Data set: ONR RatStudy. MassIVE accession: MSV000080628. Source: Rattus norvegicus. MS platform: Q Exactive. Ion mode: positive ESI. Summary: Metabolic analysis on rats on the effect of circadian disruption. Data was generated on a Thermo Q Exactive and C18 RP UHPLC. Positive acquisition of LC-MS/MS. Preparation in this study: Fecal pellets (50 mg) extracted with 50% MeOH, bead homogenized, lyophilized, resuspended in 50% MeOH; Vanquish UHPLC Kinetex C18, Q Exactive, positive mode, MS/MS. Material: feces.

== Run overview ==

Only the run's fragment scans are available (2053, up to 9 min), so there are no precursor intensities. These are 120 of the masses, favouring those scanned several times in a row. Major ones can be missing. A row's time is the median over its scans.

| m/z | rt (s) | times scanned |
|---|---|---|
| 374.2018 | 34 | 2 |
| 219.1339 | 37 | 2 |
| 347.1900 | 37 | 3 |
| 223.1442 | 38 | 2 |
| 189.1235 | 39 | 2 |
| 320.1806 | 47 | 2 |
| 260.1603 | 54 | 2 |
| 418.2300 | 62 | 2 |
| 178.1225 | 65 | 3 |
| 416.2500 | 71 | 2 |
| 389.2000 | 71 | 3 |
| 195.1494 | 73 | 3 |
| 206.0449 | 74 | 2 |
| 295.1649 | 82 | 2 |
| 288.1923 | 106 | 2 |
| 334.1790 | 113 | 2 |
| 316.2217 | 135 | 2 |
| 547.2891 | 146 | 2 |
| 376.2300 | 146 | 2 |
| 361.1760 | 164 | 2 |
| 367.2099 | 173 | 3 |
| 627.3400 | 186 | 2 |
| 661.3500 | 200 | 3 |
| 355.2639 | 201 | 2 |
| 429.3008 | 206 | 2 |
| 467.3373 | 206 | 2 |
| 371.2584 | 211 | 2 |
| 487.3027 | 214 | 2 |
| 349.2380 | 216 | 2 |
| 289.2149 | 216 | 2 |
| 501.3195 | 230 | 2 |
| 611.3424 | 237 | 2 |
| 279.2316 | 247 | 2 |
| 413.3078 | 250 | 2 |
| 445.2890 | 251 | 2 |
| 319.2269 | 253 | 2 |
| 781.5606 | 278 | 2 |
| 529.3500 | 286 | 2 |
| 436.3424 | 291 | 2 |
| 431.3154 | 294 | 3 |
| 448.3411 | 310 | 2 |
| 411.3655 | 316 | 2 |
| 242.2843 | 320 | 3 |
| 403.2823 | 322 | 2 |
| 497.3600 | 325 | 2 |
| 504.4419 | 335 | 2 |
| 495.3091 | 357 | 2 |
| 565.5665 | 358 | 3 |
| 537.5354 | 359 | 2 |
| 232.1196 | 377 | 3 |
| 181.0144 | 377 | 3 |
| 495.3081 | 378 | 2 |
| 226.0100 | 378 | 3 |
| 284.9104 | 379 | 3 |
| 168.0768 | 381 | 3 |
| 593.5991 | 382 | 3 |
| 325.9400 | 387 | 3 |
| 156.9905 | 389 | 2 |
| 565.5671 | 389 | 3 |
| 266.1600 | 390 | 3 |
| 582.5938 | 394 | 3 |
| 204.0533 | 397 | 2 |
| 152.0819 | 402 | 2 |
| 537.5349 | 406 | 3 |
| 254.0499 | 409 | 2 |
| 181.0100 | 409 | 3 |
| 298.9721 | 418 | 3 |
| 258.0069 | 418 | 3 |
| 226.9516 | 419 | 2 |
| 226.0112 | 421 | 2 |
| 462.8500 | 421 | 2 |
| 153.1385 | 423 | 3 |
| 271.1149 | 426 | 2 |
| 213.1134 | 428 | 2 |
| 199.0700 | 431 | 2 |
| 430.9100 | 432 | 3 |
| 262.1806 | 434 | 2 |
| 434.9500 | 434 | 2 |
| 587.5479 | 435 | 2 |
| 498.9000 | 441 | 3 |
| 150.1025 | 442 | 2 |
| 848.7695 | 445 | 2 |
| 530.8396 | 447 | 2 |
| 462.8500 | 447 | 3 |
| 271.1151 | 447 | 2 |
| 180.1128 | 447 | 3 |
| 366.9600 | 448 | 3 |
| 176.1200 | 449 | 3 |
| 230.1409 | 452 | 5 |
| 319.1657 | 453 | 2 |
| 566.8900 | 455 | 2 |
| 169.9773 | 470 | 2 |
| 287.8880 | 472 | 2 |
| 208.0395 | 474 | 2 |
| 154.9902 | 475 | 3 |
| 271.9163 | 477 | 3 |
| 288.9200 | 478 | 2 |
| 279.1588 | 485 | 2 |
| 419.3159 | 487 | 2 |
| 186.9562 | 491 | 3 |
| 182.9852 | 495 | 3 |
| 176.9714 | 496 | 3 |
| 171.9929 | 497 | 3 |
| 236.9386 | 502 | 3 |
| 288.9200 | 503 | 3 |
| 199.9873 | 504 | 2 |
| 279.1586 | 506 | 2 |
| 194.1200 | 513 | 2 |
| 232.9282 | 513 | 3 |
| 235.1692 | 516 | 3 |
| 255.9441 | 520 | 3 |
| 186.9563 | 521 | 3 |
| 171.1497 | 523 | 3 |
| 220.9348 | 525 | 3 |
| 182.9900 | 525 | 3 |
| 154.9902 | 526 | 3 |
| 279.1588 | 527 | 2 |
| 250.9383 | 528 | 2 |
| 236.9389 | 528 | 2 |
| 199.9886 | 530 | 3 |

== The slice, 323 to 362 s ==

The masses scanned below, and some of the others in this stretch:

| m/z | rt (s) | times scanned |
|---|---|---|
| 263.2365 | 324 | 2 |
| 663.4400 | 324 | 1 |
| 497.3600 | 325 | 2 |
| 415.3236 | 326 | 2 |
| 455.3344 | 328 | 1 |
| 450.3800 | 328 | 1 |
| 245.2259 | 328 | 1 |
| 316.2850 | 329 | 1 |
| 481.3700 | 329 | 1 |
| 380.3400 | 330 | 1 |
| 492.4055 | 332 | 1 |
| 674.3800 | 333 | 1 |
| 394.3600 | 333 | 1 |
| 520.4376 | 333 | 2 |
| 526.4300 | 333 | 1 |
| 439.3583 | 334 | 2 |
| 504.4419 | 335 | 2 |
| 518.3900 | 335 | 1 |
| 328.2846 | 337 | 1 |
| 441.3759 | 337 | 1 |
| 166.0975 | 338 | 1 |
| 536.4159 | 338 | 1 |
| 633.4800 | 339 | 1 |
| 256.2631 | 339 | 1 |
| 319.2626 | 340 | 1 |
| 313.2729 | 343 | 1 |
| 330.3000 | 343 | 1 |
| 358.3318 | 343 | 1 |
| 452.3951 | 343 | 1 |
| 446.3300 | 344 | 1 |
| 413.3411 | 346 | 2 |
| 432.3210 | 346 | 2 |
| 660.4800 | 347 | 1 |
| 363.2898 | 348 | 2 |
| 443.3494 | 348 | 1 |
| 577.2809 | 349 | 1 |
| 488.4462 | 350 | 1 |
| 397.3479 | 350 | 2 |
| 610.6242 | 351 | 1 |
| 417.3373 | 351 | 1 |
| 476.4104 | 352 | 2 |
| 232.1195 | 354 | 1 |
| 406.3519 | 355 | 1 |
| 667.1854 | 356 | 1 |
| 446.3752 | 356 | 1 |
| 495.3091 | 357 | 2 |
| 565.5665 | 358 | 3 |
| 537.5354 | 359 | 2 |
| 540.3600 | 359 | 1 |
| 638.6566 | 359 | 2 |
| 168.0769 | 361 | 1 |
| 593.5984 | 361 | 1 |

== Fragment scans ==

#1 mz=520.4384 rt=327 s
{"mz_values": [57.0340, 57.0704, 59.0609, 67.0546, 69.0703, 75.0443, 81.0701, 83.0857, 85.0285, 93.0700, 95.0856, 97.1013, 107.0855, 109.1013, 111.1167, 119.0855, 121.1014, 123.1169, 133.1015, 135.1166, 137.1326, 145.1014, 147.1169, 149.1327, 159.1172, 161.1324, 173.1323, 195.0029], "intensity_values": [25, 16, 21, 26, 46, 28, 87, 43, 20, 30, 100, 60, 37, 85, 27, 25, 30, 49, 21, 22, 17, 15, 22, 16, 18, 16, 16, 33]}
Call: Ion formula probably C32H58NO4+. A better scan would help confirm this. Confidence 0.62.
Fragment ions: m/z 57.0340 C3H5O+; m/z 57.0704 C4H9+; m/z 67.0546 C5H7+; m/z 69.0703 C5H9+; m/z 75.0443 C3H7O2+; m/z 81.0701 C6H9+; m/z 83.0857 C6H11+; m/z 85.0285 C4H5O2+; m/z 93.0700 C7H9+; m/z 95.0856 C7H11+; m/z 97.1013 C7H13+; m/z 107.0855 C8H11+; m/z 109.1013 C8H13+; m/z 111.1167 C8H15+; m/z 119.0855 C9H11+; m/z 121.1014 C9H13+; m/z 123.1169 C9H15+; m/z 133.1015 C10H13+; m/z 135.1166 C10H15+; m/z 137.1326 C10H17+; m/z 145.1014 C11H13+; m/z 147.1169 C11H15+; m/z 149.1327 C11H17+; m/z 159.1172 C12H15+; m/z 161.1324 C12H17+; m/z 173.1323 C13H17+

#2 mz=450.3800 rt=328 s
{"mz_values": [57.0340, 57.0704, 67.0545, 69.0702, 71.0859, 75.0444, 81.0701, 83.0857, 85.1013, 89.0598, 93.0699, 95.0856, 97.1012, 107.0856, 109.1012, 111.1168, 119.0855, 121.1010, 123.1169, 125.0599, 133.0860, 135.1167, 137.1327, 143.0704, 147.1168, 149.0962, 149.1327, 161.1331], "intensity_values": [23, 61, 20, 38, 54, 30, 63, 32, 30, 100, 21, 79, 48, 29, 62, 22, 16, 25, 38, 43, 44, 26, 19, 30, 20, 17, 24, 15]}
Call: Ion formula probably C24H52NO6+. Another ion of the same compound would help confirm this. Confidence 0.65.
Fragment ions: m/z 57.0340 C3H5O+; m/z 57.0704 C4H9+; m/z 67.0545 C5H7+; m/z 69.0702 C5H9+; m/z 71.0859 C5H11+; m/z 75.0444 C3H7O2+; m/z 81.0701 C6H9+; m/z 83.0857 C6H11+; m/z 85.1013 C6H13+; m/z 93.0699 C7H9+; m/z 95.0856 C7H11+; m/z 97.1012 C7H13+; m/z 107.0856 C8H11+; m/z 109.1012 C8H13+; m/z 111.1168 C8H15+; m/z 119.0855 C9H11+; m/z 121.1010 C9H13+; m/z 123.1169 C9H15+; m/z 125.0599 C7H9O2+; m/z 135.1167 C10H15+; m/z 137.1327 C10H17+; m/z 143.0704 C7H11O3+; m/z 147.1168 C11H15+; m/z 149.0962 C10H13O+; m/z 149.1327 C11H17+; m/z 161.1331 C12H17+

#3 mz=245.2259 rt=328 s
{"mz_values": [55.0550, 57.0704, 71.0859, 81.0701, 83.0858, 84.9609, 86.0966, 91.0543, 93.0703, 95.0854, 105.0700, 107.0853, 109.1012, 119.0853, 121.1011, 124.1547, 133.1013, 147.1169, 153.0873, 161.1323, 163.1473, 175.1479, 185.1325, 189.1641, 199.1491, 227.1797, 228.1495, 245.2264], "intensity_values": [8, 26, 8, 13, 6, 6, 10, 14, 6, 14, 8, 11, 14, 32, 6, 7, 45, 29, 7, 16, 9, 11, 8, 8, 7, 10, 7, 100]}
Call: Losses from the precursor: C4H8 to 189.1641. Low-mass fragments fit 161.1323 C12H17+, 147.1169 C11H15+, 133.1013 C10H13+, 121.1011 C9H13+, 119.0853 C9H11+, 109.1012 C8H13+, 107.0853 C8H11+, 105.0700 C8H9+, 95.0854 C7H11+, 93.0703 C7H9+, 91.0543 C7H7+, 83.0858 C6H11+, 81.0701 C6H9+, 71.0859 C5H11+, 57.0704 C4H9+, 55.0550 C4H7+.

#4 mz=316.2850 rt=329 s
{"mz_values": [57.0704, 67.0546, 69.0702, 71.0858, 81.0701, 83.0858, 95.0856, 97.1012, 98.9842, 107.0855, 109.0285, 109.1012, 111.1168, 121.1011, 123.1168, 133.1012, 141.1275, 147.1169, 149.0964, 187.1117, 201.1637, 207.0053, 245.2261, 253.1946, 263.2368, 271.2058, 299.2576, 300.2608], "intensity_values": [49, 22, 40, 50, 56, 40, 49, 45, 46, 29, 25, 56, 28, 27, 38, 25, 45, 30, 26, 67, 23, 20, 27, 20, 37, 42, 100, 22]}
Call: C18H38NO3+; most likely C18H34O3 as [M+NH4]+. No structure assigned. Confidence 0.97.
Fragment ions: m/z 57.0704 C4H9+; m/z 67.0546 C5H7+; m/z 69.0702 C5H9+; m/z 71.0858 C5H11+; m/z 81.0701 C6H9+; m/z 83.0858 C6H11+; m/z 95.0856 C7H11+; m/z 97.1012 C7H13+; m/z 107.0855 C8H11+; m/z 109.1012 C8H13+; m/z 111.1168 C8H15+; m/z 121.1011 C9H13+; m/z 123.1168 C9H15+; m/z 133.1012 C10H13+; m/z 141.1275 C9H17O+; m/z 147.1169 C11H15+; m/z 149.0964 C10H13O+; m/z 245.2261 C18H29+; m/z 263.2368 C18H31O+ (loss of 2 H2O + NH3); m/z 299.2576 C18H35O3+ (loss of NH3)
Structure candidates for C18H34O3 [M+NH4]+, most likely first: 0.08 10-Oxooctadecanoic acid, CCCCCCCCC(=O)CCCCCCCCC(=O)O; 0.05 13-oxo-octadecanoic acid, CCCCCC(=O)CCCCCCCCCCCC(=O)O; 0.04 9-Oxooctadecanoic acid, CCCCCCCCCC(=O)CCCCCCCC(=O)O; 0.04 8-oxo-octadecanoic acid, CCCCCCCCCCC(=O)CCCCCCC(=O)O; 0.03 6-keto stearic acid, CCCCCCCCCCCCC(=O)CCCCC(=O)O; 0.76 none of these

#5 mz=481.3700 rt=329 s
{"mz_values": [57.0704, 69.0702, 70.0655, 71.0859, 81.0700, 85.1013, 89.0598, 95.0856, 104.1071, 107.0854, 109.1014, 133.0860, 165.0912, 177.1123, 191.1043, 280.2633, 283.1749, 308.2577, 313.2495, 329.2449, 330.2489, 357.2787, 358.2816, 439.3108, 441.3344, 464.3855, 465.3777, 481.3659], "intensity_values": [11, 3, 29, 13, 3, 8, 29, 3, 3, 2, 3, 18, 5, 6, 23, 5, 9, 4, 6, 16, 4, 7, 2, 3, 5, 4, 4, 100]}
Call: Low-mass fragments fit 109.1014 C8H13+, 107.0854 C8H11+, 104.1071 C5H14NO+, 95.0856 C7H11+, 89.0598 C4H9O2+, 85.1013 C6H13+, 81.0700 C6H9+, 71.0859 C5H11+, 70.0655 C4H8N+, 69.0702 C5H9+, 57.0704 C4H9+.

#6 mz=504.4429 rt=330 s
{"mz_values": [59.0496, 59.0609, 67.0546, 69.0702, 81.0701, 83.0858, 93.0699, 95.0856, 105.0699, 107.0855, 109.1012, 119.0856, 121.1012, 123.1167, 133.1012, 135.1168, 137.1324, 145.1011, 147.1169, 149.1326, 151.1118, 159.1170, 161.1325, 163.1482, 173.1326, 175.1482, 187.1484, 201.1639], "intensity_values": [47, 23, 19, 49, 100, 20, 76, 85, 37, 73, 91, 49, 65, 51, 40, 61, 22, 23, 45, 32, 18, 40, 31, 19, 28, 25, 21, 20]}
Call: C32H58NO3+; most likely C32H54O3 as [M+NH4]+. No structure assigned. Confidence 0.79.
Fragment ions: m/z 59.0496 C3H7O+; m/z 67.0546 C5H7+; m/z 69.0702 C5H9+; m/z 81.0701 C6H9+; m/z 83.0858 C6H11+; m/z 93.0699 C7H9+; m/z 95.0856 C7H11+; m/z 105.0699 C8H9+; m/z 107.0855 C8H11+; m/z 109.1012 C8H13+; m/z 119.0856 C9H11+; m/z 121.1012 C9H13+; m/z 123.1167 C9H15+; m/z 133.1012 C10H13+; m/z 135.1168 C10H15+; m/z 137.1324 C10H17+; m/z 145.1011 C11H13+; m/z 147.1169 C11H15+; m/z 149.1326 C11H17+; m/z 151.1118 C10H15O+; m/z 159.1170 C12H15+; m/z 161.1325 C12H17+; m/z 163.1482 C12H19+; m/z 173.1326 C13H17+; m/z 175.1482 C13H19+; m/z 187.1484 C14H19+; m/z 201.1639 C15H21+

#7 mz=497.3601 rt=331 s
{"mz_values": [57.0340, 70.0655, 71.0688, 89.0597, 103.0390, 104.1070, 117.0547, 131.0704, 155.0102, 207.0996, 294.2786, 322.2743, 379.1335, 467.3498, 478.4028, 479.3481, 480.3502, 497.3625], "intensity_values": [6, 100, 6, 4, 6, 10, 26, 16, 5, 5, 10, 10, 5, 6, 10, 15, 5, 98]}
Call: Losses from the precursor: H2O to 479.3481. Low-mass fragments fit 117.0547 C5H9O3+, 104.1070 C5H14NO+, 103.0390 C4H7O3+, 70.0655 C4H8N+, 57.0340 C3H5O+. Candidate ion formulas, none certain: C27H49N2O6+ 0.49.

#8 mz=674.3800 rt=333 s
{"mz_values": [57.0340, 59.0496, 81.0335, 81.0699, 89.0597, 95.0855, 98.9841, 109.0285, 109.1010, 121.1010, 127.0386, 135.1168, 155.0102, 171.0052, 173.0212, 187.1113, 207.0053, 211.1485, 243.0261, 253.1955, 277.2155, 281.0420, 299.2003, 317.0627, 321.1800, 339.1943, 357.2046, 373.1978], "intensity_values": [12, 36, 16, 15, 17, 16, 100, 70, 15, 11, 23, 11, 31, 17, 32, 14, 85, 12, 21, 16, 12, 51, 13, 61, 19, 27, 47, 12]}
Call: Low-mass fragments fit 135.1168 C10H15+, 121.1010 C9H13+, 109.1010 C8H13+, 95.0855 C7H11+, 89.0597 C4H9O2+, 81.0699 C6H9+, 59.0496 C3H7O+, 57.0340 C3H5O+.

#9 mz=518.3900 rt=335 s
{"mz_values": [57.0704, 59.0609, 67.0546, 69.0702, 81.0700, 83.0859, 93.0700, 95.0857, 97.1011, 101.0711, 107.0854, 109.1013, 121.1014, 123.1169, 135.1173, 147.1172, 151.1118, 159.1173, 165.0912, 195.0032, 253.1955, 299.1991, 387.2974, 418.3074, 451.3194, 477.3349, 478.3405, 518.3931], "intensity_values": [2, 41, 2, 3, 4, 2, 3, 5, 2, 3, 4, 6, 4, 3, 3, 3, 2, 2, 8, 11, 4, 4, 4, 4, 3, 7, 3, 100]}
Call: Low-mass fragments fit 159.1173 C12H15+, 147.1172 C11H15+, 135.1173 C10H15+, 123.1169 C9H15+, 121.1014 C9H13+, 109.1013 C8H13+, 107.0854 C8H11+, 101.0711 C4H9N2O+, 97.1011 C7H13+, 95.0857 C7H11+, 93.0700 C7H9+, 83.0859 C6H11+, 81.0700 C6H9+, 69.0702 C5H9+, 67.0546 C5H7+, 59.0609 C2H7N2+, 57.0704 C4H9+.

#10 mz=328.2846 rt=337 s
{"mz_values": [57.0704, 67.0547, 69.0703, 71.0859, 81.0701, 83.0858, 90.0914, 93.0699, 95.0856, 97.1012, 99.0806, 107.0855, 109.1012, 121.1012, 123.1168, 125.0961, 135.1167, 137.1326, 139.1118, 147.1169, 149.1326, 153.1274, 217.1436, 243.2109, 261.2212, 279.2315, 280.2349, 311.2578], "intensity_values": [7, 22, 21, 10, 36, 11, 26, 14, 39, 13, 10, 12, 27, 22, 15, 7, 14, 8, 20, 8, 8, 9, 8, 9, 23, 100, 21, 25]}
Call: Composition C19H38NO3+; not identified further. Confidence 1.00.
Fragment ions: m/z 57.0704 C4H9+; m/z 67.0547 C5H7+; m/z 69.0703 C5H9+; m/z 71.0859 C5H11+; m/z 81.0701 C6H9+; m/z 83.0858 C6H11+; m/z 93.0699 C7H9+; m/z 95.0856 C7H11+; m/z 97.1012 C7H13+; m/z 99.0806 C6H11O+; m/z 107.0855 C8H11+; m/z 109.1012 C8H13+; m/z 121.1012 C9H13+; m/z 123.1168 C9H15+; m/z 125.0961 C8H13O+; m/z 135.1167 C10H15+; m/z 137.1326 C10H17+; m/z 139.1118 C9H15O+; m/z 147.1169 C11H15+; m/z 149.1326 C11H17+; m/z 153.1274 C10H17O+; m/z 243.2109 C18H27+; m/z 261.2212 C18H29O+; m/z 279.2315 C18H31O2+; m/z 311.2578 C19H35O3+ (loss of NH3)

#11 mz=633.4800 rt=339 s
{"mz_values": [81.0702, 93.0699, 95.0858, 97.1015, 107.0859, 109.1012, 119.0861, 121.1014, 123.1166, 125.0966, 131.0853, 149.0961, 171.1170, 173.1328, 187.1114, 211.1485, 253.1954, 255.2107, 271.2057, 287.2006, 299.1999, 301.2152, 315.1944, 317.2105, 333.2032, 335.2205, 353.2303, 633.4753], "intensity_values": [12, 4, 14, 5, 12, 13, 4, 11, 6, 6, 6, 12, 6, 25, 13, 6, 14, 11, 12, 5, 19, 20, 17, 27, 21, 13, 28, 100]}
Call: Low-mass fragments fit 173.1328 C13H17+, 171.1170 C13H15+, 131.0853 C10H11+, 125.0966 C8H13O+, 123.1166 C9H15+, 121.1014 C9H13+, 119.0861 C9H11+, 109.1012 C8H13+, 107.0859 C8H11+, 97.1015 C7H13+, 95.0858 C7H11+, 93.0699 C7H9+, 81.0702 C6H9+.

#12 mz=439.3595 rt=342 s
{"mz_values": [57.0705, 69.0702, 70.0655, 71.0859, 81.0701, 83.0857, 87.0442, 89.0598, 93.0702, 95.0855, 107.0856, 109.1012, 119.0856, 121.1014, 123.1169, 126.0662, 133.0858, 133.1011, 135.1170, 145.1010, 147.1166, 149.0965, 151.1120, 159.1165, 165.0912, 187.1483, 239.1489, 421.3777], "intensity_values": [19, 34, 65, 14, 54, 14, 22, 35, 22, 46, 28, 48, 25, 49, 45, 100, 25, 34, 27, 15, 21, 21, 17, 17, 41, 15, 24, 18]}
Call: Low-mass fragments fit 159.1165 C12H15+, 151.1120 C10H15O+, 149.0965 C10H13O+, 147.1166 C11H15+, 145.1010 C11H13+, 135.1170 C10H15+, 133.1011 C10H13+, 123.1169 C9H15+, 121.1014 C9H13+, 119.0856 C9H11+, 109.1012 C8H13+, 107.0856 C8H11+, 95.0855 C7H11+, 93.0702 C7H9+, 89.0598 C4H9O2+, 87.0442 C4H7O2+, 83.0857 C6H11+, 81.0701 C6H9+, 71.0859 C5H11+, 70.0655 C4H8N+, 69.0702 C5H9+, 57.0705 C4H9+.

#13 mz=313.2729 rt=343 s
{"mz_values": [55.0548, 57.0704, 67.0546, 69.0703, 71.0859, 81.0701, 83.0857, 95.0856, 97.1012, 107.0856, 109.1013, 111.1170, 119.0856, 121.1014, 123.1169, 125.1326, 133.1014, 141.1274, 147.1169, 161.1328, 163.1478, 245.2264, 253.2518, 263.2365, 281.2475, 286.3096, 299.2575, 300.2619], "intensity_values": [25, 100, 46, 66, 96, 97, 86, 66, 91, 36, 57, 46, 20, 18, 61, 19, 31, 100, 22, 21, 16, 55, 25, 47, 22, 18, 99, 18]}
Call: Composition C19H37O3+; not identified further. Confidence 1.00. Class: Fatty Acyls.
Fragment ions: m/z 55.0548 C4H7+; m/z 57.0704 C4H9+; m/z 67.0546 C5H7+; m/z 69.0703 C5H9+; m/z 71.0859 C5H11+; m/z 81.0701 C6H9+; m/z 83.0857 C6H11+; m/z 95.0856 C7H11+; m/z 97.1012 C7H13+; m/z 107.0856 C8H11+; m/z 109.1013 C8H13+; m/z 111.1170 C8H15+; m/z 119.0856 C9H11+; m/z 121.1014 C9H13+; m/z 123.1169 C9H15+; m/z 125.1326 C9H17+; m/z 133.1014 C10H13+; m/z 141.1274 C9H17O+; m/z 147.1169 C11H15+; m/z 161.1328 C12H17+; m/z 163.1478 C12H19+; m/z 245.2264 C18H29+; m/z 253.2518 C17H33O+ (loss of C2H4O2); m/z 263.2365 C18H31O+; m/z 281.2475 C18H33O2+ (loss of CH4O); m/z 299.2575 C18H35O3+ (loss of CH2)

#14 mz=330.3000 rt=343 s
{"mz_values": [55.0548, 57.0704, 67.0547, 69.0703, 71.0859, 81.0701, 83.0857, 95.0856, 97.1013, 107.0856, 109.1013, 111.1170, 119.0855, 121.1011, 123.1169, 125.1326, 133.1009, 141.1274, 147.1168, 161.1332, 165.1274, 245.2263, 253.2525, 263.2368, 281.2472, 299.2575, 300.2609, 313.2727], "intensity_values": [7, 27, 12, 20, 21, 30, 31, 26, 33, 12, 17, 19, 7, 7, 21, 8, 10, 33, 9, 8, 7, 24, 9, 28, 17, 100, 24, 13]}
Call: Composition C19H40NO3+; not identified further. Confidence 1.00.
Fragment ions: m/z 55.0548 C4H7+; m/z 57.0704 C4H9+; m/z 67.0547 C5H7+; m/z 69.0703 C5H9+; m/z 71.0859 C5H11+; m/z 81.0701 C6H9+; m/z 83.0857 C6H11+; m/z 95.0856 C7H11+; m/z 97.1013 C7H13+; m/z 107.0856 C8H11+; m/z 109.1013 C8H13+; m/z 111.1170 C8H15+; m/z 119.0855 C9H11+; m/z 121.1011 C9H13+; m/z 123.1169 C9H15+; m/z 125.1326 C9H17+; m/z 133.1009 C10H13+; m/z 141.1274 C9H17O+; m/z 147.1168 C11H15+; m/z 161.1332 C12H17+; m/z 165.1274 C11H17O+; m/z 245.2263 C18H29+; m/z 253.2525 C17H33O+ (loss of C2H7NO2); m/z 263.2368 C18H31O+; m/z 281.2472 C18H33O2+; m/z 299.2575 C18H35O3+ (loss of CH5N); m/z 313.2727 C19H37O3+ (loss of NH3)

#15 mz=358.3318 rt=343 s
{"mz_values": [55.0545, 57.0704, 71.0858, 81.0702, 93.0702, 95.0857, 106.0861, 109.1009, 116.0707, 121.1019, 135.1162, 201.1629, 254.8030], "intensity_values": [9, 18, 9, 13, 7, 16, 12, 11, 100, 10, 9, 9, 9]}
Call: Composition C21H44NO3+; not identified further. Confidence 0.98.
Fragment ions: m/z 55.0545 C4H7+; m/z 57.0704 C4H9+; m/z 71.0858 C5H11+; m/z 81.0702 C6H9+; m/z 93.0702 C7H9+; m/z 95.0857 C7H11+; m/z 106.0861 C4H12NO2+; m/z 109.1009 C8H13+; m/z 116.0707 C5H10NO2+; m/z 121.1019 C9H13+; m/z 135.1162 C10H15+

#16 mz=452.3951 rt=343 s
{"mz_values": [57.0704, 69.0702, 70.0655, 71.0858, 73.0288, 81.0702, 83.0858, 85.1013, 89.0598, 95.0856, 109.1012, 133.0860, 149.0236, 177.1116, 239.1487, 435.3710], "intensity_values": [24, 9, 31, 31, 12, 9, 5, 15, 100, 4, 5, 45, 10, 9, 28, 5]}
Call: Composition C24H54NO6+; not identified further. Confidence 1.00. Class: Organooxygen compounds.
Fragment ions: m/z 57.0704 C4H9+; m/z 69.0702 C5H9+; m/z 71.0858 C5H11+; m/z 73.0288 C3H5O2+; m/z 81.0702 C6H9+; m/z 83.0858 C6H11+; m/z 85.1013 C6H13+; m/z 95.0856 C7H11+; m/z 109.1012 C8H13+; m/z 239.1487 C10H23O6+

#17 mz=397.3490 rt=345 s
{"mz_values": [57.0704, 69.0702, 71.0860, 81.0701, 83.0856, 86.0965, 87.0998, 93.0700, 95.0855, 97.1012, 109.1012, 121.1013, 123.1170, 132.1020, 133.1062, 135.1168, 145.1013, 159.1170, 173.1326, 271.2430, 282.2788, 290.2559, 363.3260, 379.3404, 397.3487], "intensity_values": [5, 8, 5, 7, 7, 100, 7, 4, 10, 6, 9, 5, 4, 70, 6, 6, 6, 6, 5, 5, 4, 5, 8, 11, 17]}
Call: Losses from the precursor: H2O to 379.3404. Low-mass fragments fit 159.1170 C12H15+, 145.1013 C11H13+, 135.1168 C10H15+, 109.1012 C8H13+, 97.1012 C7H13+, 95.0855 C7H11+, 86.0965 C5H12N+, 83.0856 C6H11+, 81.0701 C6H9+, 69.0702 C5H9+, 57.0704 C4H9+.

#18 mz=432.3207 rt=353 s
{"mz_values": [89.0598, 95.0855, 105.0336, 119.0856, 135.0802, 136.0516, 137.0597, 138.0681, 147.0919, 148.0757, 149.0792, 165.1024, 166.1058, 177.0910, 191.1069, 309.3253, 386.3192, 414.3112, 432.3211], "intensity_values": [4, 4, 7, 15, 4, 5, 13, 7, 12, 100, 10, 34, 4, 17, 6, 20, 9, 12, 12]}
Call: Losses from the precursor: H2O to 414.3112. Candidate ion formulas, none certain: C25H42N3O3+ 0.76. If right, neutral C25H41N3O3, [M+H]+. If C25H42N3O3+: assigned ions: 414.3112 C25H40N3O2+, 191.1069 C12H15O2+, 177.0910 C11H13O2+, 165.1024 C9H13N2O+, 148.0757 C9H10NO+, 147.0919 C9H11N2+, 137.0597 C8H9O2+, 135.0802 C9H11O+, 119.0856 C9H11+, 105.0336 C7H5O+, 95.0855 C7H11+.

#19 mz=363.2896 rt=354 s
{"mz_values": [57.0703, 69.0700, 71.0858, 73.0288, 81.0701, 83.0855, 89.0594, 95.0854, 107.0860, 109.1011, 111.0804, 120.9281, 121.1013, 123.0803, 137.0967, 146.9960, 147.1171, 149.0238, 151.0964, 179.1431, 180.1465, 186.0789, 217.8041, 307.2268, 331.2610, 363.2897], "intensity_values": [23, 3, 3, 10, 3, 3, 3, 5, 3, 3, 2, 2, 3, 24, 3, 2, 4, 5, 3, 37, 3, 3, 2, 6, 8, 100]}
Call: [M+H]+ of C23H38O3; a weak lead is methyl 11-(3,4-dimethyl-5-pentylfuran-2-yl)undec-10-enoate, CCCCCc1oc(C=CCCCCCCCCC(=O)OC)c(C)c1C or something close to it. A better scan would help confirm this. Confidence 0.51.
Fragment ions: m/z 57.0703 C4H9+; m/z 69.0700 C5H9+; m/z 71.0858 C5H11+; m/z 73.0288 C3H5O2+; m/z 81.0701 C6H9+; m/z 83.0855 C6H11+; m/z 95.0854 C7H11+; m/z 107.0860 C8H11+; m/z 109.1011 C8H13+; m/z 111.0804 C7H11O+; m/z 121.1013 C9H13+; m/z 123.0803 C8H11O+; m/z 137.0967 C9H13O+; m/z 147.1171 C11H15+; m/z 179.1431 C12H19O+; m/z 307.2268 C19H31O3+ (loss of C4H8); m/z 363.2897 C23H39O3+ precursor

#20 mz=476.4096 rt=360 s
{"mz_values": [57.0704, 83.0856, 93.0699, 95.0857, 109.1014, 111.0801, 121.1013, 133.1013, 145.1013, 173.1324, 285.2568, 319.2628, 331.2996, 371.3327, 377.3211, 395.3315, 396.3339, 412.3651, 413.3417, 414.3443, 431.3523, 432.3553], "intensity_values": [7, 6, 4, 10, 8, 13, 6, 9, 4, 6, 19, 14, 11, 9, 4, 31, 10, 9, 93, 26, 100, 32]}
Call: Ion formula probably C30H54NO3+. Confidence 0.88.
Fragment ions: m/z 57.0704 C4H9+; m/z 83.0856 C6H11+; m/z 93.0699 C7H9+; m/z 95.0857 C7H11+; m/z 109.1014 C8H13+; m/z 111.0801 C7H11O+; m/z 121.1013 C9H13+; m/z 133.1013 C10H13+; m/z 145.1013 C11H13+; m/z 173.1324 C13H17+; m/z 285.2568 C21H33+; m/z 319.2628 C21H35O2+; m/z 331.2996 C23H39O+; m/z 371.3327 C26H43O+; m/z 377.3211 C28H41+; m/z 395.3315 C28H43O+; m/z 413.3417 C28H45O2+; m/z 431.3523 C28H47O3+ (loss of C2H7N)

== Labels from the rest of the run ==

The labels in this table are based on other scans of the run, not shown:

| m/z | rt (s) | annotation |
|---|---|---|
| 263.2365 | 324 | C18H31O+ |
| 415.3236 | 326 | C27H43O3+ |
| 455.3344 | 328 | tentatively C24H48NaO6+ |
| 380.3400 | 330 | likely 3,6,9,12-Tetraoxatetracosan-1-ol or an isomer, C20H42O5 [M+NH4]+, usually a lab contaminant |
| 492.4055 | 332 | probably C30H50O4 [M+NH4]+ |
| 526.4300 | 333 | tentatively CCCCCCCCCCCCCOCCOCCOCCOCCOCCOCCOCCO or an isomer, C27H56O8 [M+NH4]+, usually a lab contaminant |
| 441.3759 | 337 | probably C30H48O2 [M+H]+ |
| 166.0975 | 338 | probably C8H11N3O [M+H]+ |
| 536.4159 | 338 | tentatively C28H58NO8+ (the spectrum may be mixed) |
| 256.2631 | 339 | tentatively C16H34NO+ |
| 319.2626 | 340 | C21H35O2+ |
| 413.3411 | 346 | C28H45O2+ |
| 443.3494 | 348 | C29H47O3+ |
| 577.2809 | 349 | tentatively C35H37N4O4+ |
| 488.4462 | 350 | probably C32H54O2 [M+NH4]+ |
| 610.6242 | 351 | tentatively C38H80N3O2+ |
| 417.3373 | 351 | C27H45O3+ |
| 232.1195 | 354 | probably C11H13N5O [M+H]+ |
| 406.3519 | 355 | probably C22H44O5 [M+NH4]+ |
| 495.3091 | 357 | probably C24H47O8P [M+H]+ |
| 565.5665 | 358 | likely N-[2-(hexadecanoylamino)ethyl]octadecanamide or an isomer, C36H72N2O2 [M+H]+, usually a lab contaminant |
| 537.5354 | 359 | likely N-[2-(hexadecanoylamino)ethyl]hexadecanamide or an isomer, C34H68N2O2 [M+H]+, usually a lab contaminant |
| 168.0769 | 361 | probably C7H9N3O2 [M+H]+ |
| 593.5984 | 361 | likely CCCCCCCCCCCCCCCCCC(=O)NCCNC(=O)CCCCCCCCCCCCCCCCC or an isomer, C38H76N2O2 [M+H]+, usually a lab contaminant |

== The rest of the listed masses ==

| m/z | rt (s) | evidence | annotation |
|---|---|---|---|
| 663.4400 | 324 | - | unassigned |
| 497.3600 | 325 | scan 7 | unassigned |
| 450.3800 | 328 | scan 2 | tentatively C24H52NO6+ |
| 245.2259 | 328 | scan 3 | unassigned |
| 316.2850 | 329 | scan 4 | probably C18H34O3 [M+NH4]+ |
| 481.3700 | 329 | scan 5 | unassigned |
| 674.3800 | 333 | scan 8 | unassigned |
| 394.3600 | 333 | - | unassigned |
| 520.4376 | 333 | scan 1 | tentatively C32H58NO4+ |
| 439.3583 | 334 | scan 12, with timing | probably [M+H-2H2O]+ of the molecule that gives 492.4055 (C30H50O4) |
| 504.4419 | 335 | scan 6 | probably C32H54O3 [M+NH4]+ |
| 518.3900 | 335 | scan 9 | unassigned |
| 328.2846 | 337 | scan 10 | C19H38NO3+ |
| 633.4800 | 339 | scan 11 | unassigned |
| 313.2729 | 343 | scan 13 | C19H37O3+ |
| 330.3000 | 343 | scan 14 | C19H40NO3+ |
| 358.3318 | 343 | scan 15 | C21H44NO3+ |
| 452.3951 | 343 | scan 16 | C24H54NO6+ |
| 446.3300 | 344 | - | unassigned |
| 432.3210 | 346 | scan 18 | unassigned |
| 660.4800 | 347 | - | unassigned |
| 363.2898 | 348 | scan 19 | tentatively methyl 11-(3,4-dimethyl-5-pentylfuran-2-yl)undec-10-enoate or an isomer, C23H38O3 [M+H]+ |
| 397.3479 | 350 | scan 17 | unassigned |
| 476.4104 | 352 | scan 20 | tentatively C30H54NO3+ |
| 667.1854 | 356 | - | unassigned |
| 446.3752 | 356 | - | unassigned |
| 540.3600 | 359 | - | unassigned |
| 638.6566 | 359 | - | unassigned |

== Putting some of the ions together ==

- At 332 s, 2 masses probably come from one molecule, C30H50O4: 492.4055 [M+NH4]+ and 439.3583 [M+H-2H2O]+.